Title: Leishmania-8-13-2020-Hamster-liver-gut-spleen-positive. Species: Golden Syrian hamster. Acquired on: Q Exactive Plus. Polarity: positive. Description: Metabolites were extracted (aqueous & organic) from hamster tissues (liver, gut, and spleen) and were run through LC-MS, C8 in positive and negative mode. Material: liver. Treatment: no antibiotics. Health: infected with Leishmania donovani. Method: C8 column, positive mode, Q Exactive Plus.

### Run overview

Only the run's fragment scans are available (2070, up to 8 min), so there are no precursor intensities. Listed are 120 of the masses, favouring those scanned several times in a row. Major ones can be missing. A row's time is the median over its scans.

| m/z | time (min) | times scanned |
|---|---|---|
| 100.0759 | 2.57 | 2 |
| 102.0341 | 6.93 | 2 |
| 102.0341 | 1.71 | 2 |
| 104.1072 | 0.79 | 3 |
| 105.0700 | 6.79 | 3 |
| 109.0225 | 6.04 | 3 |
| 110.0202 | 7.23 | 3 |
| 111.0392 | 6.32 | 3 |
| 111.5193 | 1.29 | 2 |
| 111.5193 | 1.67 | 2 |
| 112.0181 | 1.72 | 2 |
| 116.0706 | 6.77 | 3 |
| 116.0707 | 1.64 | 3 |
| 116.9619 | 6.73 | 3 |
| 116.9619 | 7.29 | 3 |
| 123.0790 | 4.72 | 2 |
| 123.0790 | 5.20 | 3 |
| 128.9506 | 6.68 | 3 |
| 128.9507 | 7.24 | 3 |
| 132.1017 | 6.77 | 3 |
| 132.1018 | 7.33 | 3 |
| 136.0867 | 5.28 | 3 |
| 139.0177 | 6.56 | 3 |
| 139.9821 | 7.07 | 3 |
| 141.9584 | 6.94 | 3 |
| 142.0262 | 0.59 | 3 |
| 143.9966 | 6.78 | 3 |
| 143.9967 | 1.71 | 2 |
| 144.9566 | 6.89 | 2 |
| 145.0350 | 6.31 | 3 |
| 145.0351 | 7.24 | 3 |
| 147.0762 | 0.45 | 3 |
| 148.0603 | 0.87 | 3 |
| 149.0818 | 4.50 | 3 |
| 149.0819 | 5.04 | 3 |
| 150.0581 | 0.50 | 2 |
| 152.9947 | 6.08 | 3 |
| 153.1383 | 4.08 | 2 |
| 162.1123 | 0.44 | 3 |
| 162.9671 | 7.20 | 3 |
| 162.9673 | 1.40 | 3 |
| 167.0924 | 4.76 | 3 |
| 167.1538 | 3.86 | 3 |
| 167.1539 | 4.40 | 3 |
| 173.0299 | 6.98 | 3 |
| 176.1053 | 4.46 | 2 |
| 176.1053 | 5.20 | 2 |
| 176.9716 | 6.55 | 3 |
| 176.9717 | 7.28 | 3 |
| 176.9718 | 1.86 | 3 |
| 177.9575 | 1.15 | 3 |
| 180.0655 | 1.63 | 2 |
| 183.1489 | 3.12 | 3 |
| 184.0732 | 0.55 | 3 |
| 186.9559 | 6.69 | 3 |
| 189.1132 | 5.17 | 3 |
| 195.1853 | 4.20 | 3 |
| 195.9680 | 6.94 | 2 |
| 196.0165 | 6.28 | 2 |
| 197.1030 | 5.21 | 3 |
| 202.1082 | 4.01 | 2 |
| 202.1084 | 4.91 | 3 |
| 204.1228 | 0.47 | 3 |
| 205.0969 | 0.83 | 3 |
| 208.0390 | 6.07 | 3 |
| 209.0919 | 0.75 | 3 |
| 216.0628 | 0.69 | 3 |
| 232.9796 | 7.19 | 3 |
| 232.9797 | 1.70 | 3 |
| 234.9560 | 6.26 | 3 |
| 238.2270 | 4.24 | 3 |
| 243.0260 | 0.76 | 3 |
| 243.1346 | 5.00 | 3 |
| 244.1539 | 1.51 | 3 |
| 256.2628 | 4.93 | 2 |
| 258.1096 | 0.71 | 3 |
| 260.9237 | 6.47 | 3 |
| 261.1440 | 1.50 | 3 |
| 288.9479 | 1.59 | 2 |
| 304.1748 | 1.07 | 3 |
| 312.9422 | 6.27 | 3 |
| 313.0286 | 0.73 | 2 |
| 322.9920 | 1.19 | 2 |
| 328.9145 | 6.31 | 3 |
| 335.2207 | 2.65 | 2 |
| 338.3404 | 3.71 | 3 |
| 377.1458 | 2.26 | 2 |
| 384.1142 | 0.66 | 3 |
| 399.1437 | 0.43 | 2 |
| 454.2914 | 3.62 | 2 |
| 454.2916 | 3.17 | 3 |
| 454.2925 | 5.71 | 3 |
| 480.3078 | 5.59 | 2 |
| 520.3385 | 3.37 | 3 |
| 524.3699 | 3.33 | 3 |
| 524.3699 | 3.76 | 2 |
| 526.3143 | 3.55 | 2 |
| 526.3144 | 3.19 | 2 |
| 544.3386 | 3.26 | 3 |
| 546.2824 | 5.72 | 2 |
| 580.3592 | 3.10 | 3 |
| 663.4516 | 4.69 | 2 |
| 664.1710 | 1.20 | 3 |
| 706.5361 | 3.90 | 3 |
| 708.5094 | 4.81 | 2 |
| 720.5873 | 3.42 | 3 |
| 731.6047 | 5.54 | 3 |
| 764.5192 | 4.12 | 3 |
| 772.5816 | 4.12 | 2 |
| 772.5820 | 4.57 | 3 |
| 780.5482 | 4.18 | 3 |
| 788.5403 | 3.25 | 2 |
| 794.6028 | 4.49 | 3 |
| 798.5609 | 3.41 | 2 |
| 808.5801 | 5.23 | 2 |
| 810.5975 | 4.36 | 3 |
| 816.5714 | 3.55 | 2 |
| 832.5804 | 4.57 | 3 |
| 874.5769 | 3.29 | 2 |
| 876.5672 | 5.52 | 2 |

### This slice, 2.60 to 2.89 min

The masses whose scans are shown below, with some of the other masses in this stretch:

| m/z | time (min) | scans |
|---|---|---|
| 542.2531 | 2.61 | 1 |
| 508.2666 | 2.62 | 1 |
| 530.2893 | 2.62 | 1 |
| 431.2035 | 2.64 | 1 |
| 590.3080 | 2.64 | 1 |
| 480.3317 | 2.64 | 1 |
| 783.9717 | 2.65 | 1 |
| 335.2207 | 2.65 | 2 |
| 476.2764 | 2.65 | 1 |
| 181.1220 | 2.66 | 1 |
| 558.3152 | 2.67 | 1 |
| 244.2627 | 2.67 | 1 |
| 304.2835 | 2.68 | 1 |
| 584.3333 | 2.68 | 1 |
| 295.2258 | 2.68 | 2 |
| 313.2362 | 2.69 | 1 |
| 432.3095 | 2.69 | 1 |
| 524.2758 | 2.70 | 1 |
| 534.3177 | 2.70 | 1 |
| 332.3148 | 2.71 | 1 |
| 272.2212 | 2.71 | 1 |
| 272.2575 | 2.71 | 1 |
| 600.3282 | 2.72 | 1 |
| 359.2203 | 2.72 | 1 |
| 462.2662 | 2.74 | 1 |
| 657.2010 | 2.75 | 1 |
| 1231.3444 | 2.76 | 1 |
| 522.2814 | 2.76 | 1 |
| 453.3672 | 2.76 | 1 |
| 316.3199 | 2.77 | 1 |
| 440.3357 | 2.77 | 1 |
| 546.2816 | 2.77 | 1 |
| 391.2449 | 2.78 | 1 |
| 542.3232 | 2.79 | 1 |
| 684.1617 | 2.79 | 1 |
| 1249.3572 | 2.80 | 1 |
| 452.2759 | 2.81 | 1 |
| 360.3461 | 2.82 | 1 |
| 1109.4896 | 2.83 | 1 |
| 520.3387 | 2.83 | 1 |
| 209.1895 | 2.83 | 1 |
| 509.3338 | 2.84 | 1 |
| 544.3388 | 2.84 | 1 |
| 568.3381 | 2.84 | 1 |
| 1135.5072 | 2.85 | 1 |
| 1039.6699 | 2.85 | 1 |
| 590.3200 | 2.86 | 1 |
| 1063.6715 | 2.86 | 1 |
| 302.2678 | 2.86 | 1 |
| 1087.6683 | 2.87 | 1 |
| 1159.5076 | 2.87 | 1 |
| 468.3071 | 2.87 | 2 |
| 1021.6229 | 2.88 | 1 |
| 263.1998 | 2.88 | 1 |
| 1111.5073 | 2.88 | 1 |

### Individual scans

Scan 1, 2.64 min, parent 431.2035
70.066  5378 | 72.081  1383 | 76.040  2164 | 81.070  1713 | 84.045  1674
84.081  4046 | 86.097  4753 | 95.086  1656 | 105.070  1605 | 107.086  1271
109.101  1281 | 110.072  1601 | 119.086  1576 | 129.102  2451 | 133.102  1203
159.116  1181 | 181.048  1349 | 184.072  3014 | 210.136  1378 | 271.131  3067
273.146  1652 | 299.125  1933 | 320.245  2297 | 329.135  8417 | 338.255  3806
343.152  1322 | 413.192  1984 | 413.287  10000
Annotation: Low-mass fragments fit 133.102 C10H13+, 119.086 C9H11+, 109.101 C8H13+, 107.086 C8H11+, 105.070 C8H9+, 95.086 C7H11+, 86.097 C5H12N+, 84.081 C5H10N+, 84.045 C4H6NO+, 81.070 C6H9+, 76.040 C2H6NO2+, 72.081 C4H10N+, 70.066 C4H8N+. Commonly read as 84.081 (lysine or pipecolate immonium), 84.045 (glutamate or glutamine fragment), 70.066 (proline immonium), though other structures fit.

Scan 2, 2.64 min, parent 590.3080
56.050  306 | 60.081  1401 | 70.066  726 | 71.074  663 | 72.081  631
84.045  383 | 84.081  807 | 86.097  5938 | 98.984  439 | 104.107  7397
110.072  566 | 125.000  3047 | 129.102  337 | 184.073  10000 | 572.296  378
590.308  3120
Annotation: Best ion formula, uncertain: C28H49NO10P+. Confidence 0.75.
Fragment ions:
- 60.081 C3H10N+
- 70.066 C4H8N+
- 72.081 C4H10N+
- 84.081 C5H10N+
- 86.097 C5H12N+
- 98.984 H4O4P+
- 104.107 C5H14NO+
- 125.000 C2H6O4P+
- 184.073 C5H15NO4P+
- 590.308 C28H49NO10P+ (precursor)

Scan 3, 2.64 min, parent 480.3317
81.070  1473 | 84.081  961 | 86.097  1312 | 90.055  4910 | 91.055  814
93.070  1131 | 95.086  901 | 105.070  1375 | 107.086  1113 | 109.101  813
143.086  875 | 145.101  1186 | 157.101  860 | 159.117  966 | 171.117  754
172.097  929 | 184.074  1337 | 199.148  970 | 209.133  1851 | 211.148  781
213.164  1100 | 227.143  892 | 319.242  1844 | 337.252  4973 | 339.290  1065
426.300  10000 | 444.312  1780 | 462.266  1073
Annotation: Ala-CA, CC(NC(=O)CCC(C)C1CCC2C3C(O)CC4CC(O)CCC4(C)C3CC(O)C12C)C(=O)O or a close isomer (C27H45NO6, [M+H]+). Confidence 0.92. Likely class: Steroids and steroid derivatives.
Possible structures for C27H45NO6 [M+H]+ (probability):
- Ala-CA, CC(NC(=O)CCC(C)C1CCC2C3C(O)CC4CC(O)CCC4(C)C3CC(O)C12C)C(=O)O 17%
- CC(CCC(=O)NCCC(=O)O)C1CCC2C3C(O)CC4CC(O)CCC4(C)C3CC(O)C12C 3%
- other 80%
Fragment ions:
- 81.070 C6H9+
- 84.081 C5H10N+
- 86.097 C5H12N+
- 90.055 C3H8NO2+
- 91.055 C7H7+
- 93.070 C7H9+
- 95.086 C7H11+
- 105.070 C8H9+
- 107.086 C8H11+
- 109.101 C8H13+
- 143.086 C11H11+
- 145.101 C11H13+
- 157.101 C12H13+
- 159.117 C12H15+
- 171.117 C13H15+
- 172.097 C8H14NO3+
- 199.148 C15H19+
- 209.133 C16H17+
- 211.148 C16H19+
- 213.164 C16H21+
- 227.143 C16H19O+
- 319.242 C24H31+
- 337.252 C24H33O+
- 339.290 C21H39O3+
- 426.300 C27H40NO3+ (loss of 3 H2O)
- 444.312 C27H42NO4+ (loss of 2 H2O)

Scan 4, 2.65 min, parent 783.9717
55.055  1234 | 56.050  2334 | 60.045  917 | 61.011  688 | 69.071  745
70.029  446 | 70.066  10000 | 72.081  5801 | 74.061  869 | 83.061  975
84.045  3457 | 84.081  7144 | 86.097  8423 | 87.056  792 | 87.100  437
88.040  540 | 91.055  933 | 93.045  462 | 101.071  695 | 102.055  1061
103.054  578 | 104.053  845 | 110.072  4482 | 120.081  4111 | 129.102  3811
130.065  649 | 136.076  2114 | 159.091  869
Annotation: Low-mass fragments fit 159.091 C10H11N2+, 130.065 C9H8N+, 120.081 C8H10N+, 110.072 C5H8N3+, 103.054 C8H7+, 102.055 C4H8NO2+, 101.071 C4H9N2O+, 91.055 C7H7+, 88.040 C3H6NO2+, 87.056 C3H7N2O+, 86.097 C5H12N+, 84.081 C5H10N+, 84.045 C4H6NO+, 83.061 C4H7N2+, 74.061 C3H8NO+, 72.081 C4H10N+, 70.066 C4H8N+, 69.071 C5H9+, 60.045 C2H6NO+, 56.050 C3H6N+, 55.055 C4H7+. Commonly read as 120.081 (phenylalanine immonium), 110.072 (histidine immonium), 84.081 (lysine or pipecolate immonium), though other structures fit.

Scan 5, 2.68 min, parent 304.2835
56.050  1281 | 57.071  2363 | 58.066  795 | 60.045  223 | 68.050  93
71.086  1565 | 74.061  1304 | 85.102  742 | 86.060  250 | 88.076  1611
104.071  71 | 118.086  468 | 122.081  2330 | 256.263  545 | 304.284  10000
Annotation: Ion C17H38NO3+, likely [M+H]+ of C17H37NO3; structure open. Confidence 0.83. Likely class: Organonitrogen compounds.
Possible structures for C17H37NO3 [M+H]+ (probability):
- N,N-bis(2-hydroxyethyl)tridecan-1-amine oxide, CCCCCCCCCCCCC[N+]([O-])(CCO)CCO 49%
- other 51%
Fragment ions:
- 56.050 C3H6N+
- 57.071 C4H9+
- 58.066 C3H8N+
- 60.045 C2H6NO+
- 71.086 C5H11+
- 74.061 C3H8NO+
- 85.102 C6H13+
- 86.060 C4H8NO+
- 88.076 C4H10NO+
- 118.086 C5H12NO2+
- 122.081 C4H12NO3+
- 256.263 C16H34NO+ (loss of CH4O2)
- 304.284 C17H38NO3+ (precursor)

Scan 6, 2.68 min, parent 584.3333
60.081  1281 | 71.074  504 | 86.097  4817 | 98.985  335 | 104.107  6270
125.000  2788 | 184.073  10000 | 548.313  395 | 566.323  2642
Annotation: Tentatively the lipid LPC 22:6;O (C30H50NO8P, [M+H]+). Confidence 0.59.
Fragment ions:
- 60.081 C3H10N+
- 86.097 C5H12N+
- 104.107 C5H14NO+
- 125.000 C2H6O4P+
- 184.073 C5H15NO4P+
- 566.323 C30H49NO7P+ (loss of H2O)

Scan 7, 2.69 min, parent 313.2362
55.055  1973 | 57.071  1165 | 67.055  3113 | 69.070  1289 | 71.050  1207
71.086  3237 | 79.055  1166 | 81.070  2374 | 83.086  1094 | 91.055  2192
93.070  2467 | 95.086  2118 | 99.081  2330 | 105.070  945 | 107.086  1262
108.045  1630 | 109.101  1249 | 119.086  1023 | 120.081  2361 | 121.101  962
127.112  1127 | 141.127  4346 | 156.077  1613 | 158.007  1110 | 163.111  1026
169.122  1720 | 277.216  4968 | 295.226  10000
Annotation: Level 4: C18H32O4 | [M+H]+.
Fragment ions:
- 55.055 C4H7+
- 57.071 C4H9+
- 67.055 C5H7+
- 69.070 C5H9+
- 71.050 C4H7O+
- 71.086 C5H11+
- 79.055 C6H7+
- 81.070 C6H9+
- 83.086 C6H11+
- 91.055 C7H7+
- 93.070 C7H9+
- 95.086 C7H11+
- 99.081 C6H11O+
- 105.070 C8H9+
- 107.086 C8H11+
- 109.101 C8H13+
- 119.086 C9H11+
- 121.101 C9H13+
- 127.112 C8H15O+
- 141.127 C9H17O+
- 163.111 C11H15O+
- 169.122 C10H17O2+
- 277.216 C18H29O2+ (loss of 2 H2O)
- 295.226 C18H31O3+ (loss of H2O)

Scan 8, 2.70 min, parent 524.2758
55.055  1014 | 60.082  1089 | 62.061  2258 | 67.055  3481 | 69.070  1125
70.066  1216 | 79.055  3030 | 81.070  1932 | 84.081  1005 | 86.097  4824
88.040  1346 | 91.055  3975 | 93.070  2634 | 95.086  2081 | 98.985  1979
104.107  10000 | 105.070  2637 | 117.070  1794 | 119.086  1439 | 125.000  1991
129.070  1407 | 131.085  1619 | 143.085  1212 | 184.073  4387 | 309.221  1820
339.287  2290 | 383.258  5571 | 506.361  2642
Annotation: Formula candidates: C27H43NO7P+ 0.73. The first would be C27H42NO7P as [M+H]+. Assuming C27H43NO7P+: fragments: 184.073 C5H15NO4P+, 143.085 C11H11+, 131.085 C10H11+, 129.070 C10H9+, 125.000 C2H6O4P+, 119.086 C9H11+, 117.070 C9H9+, 105.070 C8H9+, 104.107 C5H14NO+, 98.985 H4O4P+, 95.086 C7H11+, 93.070 C7H9+, 91.055 C7H7+, 88.040 C3H6NO2+, 86.097 C5H12N+, 84.081 C5H10N+, 81.070 C6H9+, 79.055 C6H7+, 70.066 C4H8N+, 69.070 C5H9+, 67.055 C5H7+, 62.061 C2H8NO+, 60.082 C3H10N+, 55.055 C4H7+. Precursor loses C2H8NO4P to 383.258.

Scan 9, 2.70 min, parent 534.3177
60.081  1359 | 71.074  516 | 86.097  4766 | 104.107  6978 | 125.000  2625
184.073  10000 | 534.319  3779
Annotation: Likely the lipid PC 18:2 (C26H48NO8P, [M+H]+). Confidence 0.72.
Fragment ions:
- 60.081 C3H10N+
- 86.097 C5H12N+
- 104.107 C5H14NO+
- 125.000 C2H6O4P+
- 184.073 C5H15NO4P+
- 534.319 C26H49NO8P+ (precursor)

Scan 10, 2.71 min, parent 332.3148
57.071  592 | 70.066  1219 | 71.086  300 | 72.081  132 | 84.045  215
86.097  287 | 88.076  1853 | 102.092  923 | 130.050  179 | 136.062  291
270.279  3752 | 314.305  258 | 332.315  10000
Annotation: Ion C19H42NO3+, likely [M+H]+ of C19H41NO3; structure open. Confidence 0.90.
Possible structures for C19H41NO3 [M+H]+ (probability):
- CCCCCCCCCCCCCN(CCO)CCOCCO (in silico) 20%
- other 80%
Fragment ions:
- 57.071 C4H9+
- 70.066 C4H8N+
- 71.086 C5H11+
- 84.045 C4H6NO+
- 86.097 C5H12N+
- 88.076 C4H10NO+
- 102.092 C5H12NO+
- 270.279 C17H36NO+ (loss of C2H6O2)
- 314.305 C19H40NO2+ (loss of H2O)
- 332.315 C19H42NO3+ (precursor)

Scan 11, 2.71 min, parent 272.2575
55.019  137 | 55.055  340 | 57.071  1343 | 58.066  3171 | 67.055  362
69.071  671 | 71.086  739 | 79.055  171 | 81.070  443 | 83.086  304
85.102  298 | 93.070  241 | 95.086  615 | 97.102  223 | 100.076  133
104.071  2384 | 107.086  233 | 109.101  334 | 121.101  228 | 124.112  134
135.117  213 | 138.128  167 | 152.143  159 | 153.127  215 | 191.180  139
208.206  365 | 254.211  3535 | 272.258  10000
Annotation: The ion is C16H34NO2+. Confidence 1.00.
Fragment ions:
- 55.055 C4H7+
- 57.071 C4H9+
- 58.066 C3H8N+
- 67.055 C5H7+
- 69.071 C5H9+
- 71.086 C5H11+
- 79.055 C6H7+
- 81.070 C6H9+
- 83.086 C6H11+
- 85.102 C6H13+
- 93.070 C7H9+
- 95.086 C7H11+
- 97.102 C7H13+
- 104.071 C4H10NO2+
- 107.086 C8H11+
- 109.101 C8H13+
- 121.101 C9H13+
- 135.117 C10H15+
- 138.128 C9H16N+
- 208.206 C14H26N+
- 272.258 C16H34NO2+ (precursor)

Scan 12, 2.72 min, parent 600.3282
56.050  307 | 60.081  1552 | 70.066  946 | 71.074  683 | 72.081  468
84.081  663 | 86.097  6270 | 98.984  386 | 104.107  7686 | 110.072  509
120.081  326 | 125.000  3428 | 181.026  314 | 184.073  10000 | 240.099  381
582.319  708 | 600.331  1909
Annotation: Ion C30H51NO9P+, likely [M+H]+ of C30H50NO9P; structure open. Confidence 0.73.
Fragment ions:
- 60.081 C3H10N+
- 70.066 C4H8N+
- 72.081 C4H10N+
- 84.081 C5H10N+
- 86.097 C5H12N+
- 104.107 C5H14NO+
- 125.000 C2H6O4P+
- 184.073 C5H15NO4P+
- 582.319 C30H49NO8P+ (loss of H2O)
- 600.331 C30H51NO9P+ (precursor)

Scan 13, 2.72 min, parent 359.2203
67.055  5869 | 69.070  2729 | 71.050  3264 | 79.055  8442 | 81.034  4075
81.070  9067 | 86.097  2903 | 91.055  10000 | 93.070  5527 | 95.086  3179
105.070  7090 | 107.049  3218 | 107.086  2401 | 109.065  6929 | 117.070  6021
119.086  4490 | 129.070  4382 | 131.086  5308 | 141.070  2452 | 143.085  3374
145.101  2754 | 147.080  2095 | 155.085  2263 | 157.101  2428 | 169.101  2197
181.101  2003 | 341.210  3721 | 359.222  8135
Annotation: Precursor loses H2O to 341.210. Low-mass fragments fit 169.101 C13H13+, 157.101 C12H13+, 155.085 C12H11+, 145.101 C11H13+, 143.085 C11H11+, 141.070 C11H9+, 131.086 C10H11+, 129.070 C10H9+, 119.086 C9H11+, 117.070 C9H9+, 107.086 C8H11+, 107.049 C7H7O+, 105.070 C8H9+, 95.086 C7H11+, 93.070 C7H9+, 91.055 C7H7+, 86.097 C5H12N+, 81.070 C6H9+, 81.034 C5H5O+, 79.055 C6H7+, 71.050 C4H7O+, 69.070 C5H9+, 67.055 C5H7+. Commonly read as 91.055 (benzyl or tropylium), 86.097 (leucine or isoleucine immonium), though other structures fit.

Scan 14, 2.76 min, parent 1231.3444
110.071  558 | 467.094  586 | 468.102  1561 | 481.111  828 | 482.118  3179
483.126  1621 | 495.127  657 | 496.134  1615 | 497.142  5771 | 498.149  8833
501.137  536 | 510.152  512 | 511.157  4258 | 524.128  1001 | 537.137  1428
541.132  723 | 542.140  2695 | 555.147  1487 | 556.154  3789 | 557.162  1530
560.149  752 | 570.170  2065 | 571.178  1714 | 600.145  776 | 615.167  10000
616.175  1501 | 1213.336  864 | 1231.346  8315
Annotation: Low-mass fragments fit 110.071 C5H8N3+.

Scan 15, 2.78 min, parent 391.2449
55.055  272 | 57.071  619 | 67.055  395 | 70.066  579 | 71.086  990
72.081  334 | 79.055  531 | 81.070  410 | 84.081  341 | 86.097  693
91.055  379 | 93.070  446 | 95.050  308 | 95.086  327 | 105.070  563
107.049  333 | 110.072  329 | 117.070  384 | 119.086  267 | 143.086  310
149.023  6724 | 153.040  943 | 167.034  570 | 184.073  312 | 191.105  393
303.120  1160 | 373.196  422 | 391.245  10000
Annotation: Low-mass fragments fit 117.070 C9H9+, 105.070 C8H9+, 93.070 C7H9+, 91.055 C7H7+, 86.097 C5H12N+, 84.081 C5H10N+, 81.070 C6H9+, 79.055 C6H7+, 71.086 C5H11+, 70.066 C4H8N+, 67.055 C5H7+, 57.071 C4H9+.

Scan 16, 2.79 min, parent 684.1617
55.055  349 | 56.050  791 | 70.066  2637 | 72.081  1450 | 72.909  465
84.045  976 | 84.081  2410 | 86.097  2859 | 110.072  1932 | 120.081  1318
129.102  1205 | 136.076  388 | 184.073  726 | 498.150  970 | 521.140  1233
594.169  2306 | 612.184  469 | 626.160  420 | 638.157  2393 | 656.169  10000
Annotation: Precursor loses CO to 656.169, CH2O2 to 638.157. Low-mass fragments fit 120.081 C8H10N+, 110.072 C5H8N3+, 86.097 C5H12N+, 84.081 C5H10N+, 84.045 C4H6NO+, 72.081 C4H10N+, 70.066 C4H8N+, 56.050 C3H6N+. Commonly read as 110.072 (histidine immonium), 84.081 (lysine or pipecolate immonium), 70.066 (proline immonium), though other structures fit.

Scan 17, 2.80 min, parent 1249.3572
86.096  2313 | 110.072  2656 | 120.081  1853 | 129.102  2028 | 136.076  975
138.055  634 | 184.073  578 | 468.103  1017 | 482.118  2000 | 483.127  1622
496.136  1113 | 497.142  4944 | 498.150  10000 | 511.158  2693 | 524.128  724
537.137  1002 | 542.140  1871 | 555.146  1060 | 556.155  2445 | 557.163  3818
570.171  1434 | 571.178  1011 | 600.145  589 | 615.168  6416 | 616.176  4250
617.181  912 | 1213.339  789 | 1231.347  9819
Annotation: Low-mass fragments fit 120.081 C8H10N+, 110.072 C5H8N3+, 86.096 C5H12N+. Commonly read as 120.081 (phenylalanine immonium), 110.072 (histidine immonium), though other structures fit.

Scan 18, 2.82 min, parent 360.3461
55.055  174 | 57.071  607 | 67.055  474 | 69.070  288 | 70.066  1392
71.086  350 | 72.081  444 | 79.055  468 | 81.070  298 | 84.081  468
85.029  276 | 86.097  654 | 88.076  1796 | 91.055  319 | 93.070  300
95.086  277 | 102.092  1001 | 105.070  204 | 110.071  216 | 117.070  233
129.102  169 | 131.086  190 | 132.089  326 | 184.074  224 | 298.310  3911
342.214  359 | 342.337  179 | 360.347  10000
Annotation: The ion is C21H46NO3+. Confidence 0.95. Likely class: Organonitrogen compounds. A better scan would help confirm this.
Fragment ions:
- 55.055 C4H7+
- 57.071 C4H9+
- 67.055 C5H7+
- 69.070 C5H9+
- 70.066 C4H8N+
- 71.086 C5H11+
- 72.081 C4H10N+
- 79.055 C6H7+
- 81.070 C6H9+
- 84.081 C5H10N+
- 85.029 C4H5O2+
- 86.097 C5H12N+
- 88.076 C4H10NO+
- 91.055 C7H7+
- 93.070 C7H9+
- 95.086 C7H11+
- 102.092 C5H12NO+
- 105.070 C8H9+
- 298.310 C19H40NO+ (loss of C2H6O2)
- 342.337 C21H44NO2+ (loss of H2O)
- 360.347 C21H46NO3+ (precursor)

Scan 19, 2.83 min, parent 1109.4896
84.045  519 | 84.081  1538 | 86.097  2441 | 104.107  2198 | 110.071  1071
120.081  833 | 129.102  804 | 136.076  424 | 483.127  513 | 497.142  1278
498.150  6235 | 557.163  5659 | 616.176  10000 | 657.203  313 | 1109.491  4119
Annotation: Low-mass fragments fit 120.081 C8H10N+, 110.071 C5H8N3+, 104.107 C5H14NO+, 86.097 C5H12N+, 84.081 C5H10N+, 84.045 C4H6NO+. Commonly read as 104.107 (choline), 84.081 (lysine or pipecolate immonium), though other structures fit.

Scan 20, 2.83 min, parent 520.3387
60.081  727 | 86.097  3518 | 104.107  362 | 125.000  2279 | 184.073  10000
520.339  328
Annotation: Fragments are those of a lysophosphatidylcholine. Mass fits LPC 18:2, C26H50NO7P, as [M+H]+.
Fragment ions:
- 60.081 C3H10N+
- 86.097 C5H12N+
- 125.000 C2H6O4P+
- 184.073 C5H15NO4P+
- 520.339 C26H51NO7P+ (precursor)

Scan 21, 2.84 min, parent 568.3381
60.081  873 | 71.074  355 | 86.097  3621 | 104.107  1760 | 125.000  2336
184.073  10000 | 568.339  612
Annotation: Lipid: LPC 22:6 (C30H50NO7P, [M+H]+).
Fragment ions:
- 60.081 C3H10N+
- 86.097 C5H12N+
- 104.107 C5H14NO+
- 125.000 C2H6O4P+
- 184.073 C5H15NO4P+
- 568.339 C30H51NO7P+ (precursor)

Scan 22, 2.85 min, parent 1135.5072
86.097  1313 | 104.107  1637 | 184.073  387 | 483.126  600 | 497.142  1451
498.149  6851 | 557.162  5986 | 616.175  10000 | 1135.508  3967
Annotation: Low-mass fragments fit 104.107 C5H14NO+, 86.097 C5H12N+. Commonly read as 104.107 (choline), though other structures fit.

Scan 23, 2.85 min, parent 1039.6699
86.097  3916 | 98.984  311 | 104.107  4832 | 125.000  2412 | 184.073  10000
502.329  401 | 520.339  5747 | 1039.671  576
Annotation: Appears at about the same time as scan 20, and together they fit one molecule, C26H50NO7P, as [M+H]+ there and [2M+H]+ here. So this ion is probably C52H101N2O14P2+.
Fragment ions:
- 86.097 C5H12N+
- 104.107 C5H14NO+
- 125.000 C2H6O4P+
- 184.073 C5H15NO4P+
- 502.329 C26H49NO6P+
- 1039.671 C52H101N2O14P2+ (precursor)

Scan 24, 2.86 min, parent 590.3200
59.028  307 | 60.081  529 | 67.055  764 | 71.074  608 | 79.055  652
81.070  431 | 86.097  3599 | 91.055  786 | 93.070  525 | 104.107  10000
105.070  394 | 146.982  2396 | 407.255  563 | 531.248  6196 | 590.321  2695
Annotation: Appears at about the same time as scan 21, and the two masses fit one molecule, C30H50NO7P, as [M+H]+ there and [M+Na]+ here. Tentatively the lipid LPC 22:6 (C30H50NO7P, [M+Na]+). Confidence 0.70.
Fragment ions:
- 60.081 C3H10N+
- 67.055 C5H7+
- 79.055 C6H7+
- 81.070 C6H9+
- 86.097 C5H12N+
- 91.055 C7H7+
- 93.070 C7H9+
- 104.107 C5H14NO+
- 146.982 C2H5NaO4P+
- 531.248 C27H41NaO7P+ (loss of C3H9N)
- 590.321 C30H50NNaO7P+ (precursor)

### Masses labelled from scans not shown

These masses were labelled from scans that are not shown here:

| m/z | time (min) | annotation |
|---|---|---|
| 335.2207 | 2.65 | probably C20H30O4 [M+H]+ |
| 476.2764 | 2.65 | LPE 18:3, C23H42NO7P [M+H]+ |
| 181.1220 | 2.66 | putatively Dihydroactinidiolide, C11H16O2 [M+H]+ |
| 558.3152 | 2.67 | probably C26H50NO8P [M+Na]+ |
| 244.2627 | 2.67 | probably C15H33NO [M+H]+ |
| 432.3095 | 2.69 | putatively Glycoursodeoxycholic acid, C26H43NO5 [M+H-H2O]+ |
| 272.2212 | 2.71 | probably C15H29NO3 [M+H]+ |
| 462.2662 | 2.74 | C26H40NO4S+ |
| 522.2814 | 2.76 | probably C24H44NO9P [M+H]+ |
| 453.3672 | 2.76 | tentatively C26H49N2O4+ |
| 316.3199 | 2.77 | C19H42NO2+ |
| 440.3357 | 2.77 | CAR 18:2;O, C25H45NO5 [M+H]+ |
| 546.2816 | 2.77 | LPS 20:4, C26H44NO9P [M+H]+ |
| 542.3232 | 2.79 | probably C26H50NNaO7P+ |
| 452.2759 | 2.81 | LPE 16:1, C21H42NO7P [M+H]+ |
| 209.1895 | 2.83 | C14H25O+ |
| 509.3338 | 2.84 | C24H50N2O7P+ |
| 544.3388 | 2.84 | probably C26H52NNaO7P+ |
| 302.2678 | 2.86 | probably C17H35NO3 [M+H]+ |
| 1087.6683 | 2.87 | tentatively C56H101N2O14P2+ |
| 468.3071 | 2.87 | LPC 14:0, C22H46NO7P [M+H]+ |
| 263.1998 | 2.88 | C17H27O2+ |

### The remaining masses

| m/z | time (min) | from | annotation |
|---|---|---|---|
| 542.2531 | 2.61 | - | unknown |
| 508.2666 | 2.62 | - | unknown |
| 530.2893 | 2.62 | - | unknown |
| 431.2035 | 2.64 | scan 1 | unknown |
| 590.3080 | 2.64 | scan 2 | tentatively C28H49NO10P+ |
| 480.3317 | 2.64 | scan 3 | Ala-CA or an isomer, C27H45NO6 [M+H]+ |
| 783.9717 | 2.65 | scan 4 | unknown |
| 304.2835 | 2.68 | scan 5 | probably C17H37NO3 [M+H]+ |
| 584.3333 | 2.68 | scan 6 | tentatively LPC 22:6;O, C30H50NO8P [M+H]+ |
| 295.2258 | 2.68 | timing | probably [M+H-H2O]+ of the molecule that gives 313.2362 (C18H32O4) |
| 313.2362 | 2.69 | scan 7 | probably C18H32O4 [M+H]+ |
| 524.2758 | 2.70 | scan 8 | unknown |
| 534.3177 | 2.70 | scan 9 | likely PC 18:2, C26H48NO8P [M+H]+ |
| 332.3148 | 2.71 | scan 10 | probably C19H41NO3 [M+H]+ |
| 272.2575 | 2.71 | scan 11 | C16H34NO2+ |
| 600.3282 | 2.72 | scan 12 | probably C30H50NO9P [M+H]+ |
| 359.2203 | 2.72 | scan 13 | unknown |
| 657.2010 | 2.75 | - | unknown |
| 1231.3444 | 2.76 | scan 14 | unknown |
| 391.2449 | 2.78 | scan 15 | unknown |
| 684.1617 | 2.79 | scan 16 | unknown |
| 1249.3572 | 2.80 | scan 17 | unknown |
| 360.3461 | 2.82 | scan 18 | probably C21H46NO3+ |
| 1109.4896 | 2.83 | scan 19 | unknown |
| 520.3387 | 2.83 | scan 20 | LPC 18:2, C26H50NO7P [M+H]+ |
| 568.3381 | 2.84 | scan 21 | LPC 22:6, C30H50NO7P [M+H]+ |
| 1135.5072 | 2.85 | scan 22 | unknown |
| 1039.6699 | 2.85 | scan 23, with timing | probably [2M+H]+ of the molecule that gives 520.3387 (LPC 18:2) |
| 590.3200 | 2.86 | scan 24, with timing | probably [M+Na]+ of the molecule that gives 568.3381 (LPC 22:6) |
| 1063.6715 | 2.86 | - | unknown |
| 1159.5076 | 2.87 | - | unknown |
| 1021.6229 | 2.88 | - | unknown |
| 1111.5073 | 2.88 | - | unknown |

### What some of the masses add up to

- At 2.69 min, 2 masses probably come from one molecule, C18H32O4: 313.2362 [M+H]+ and 295.2258 [M+H-H2O]+.
- At 2.83 min, 2 masses probably come from one molecule, LPC 18:2 (C26H50NO7P): 520.3387 [M+H]+ and 1039.6699 [2M+H]+.
- At 2.84 min, 2 masses probably come from one molecule, LPC 22:6 (C30H50NO7P): 568.3381 [M+H]+ and 590.3200 [M+Na]+.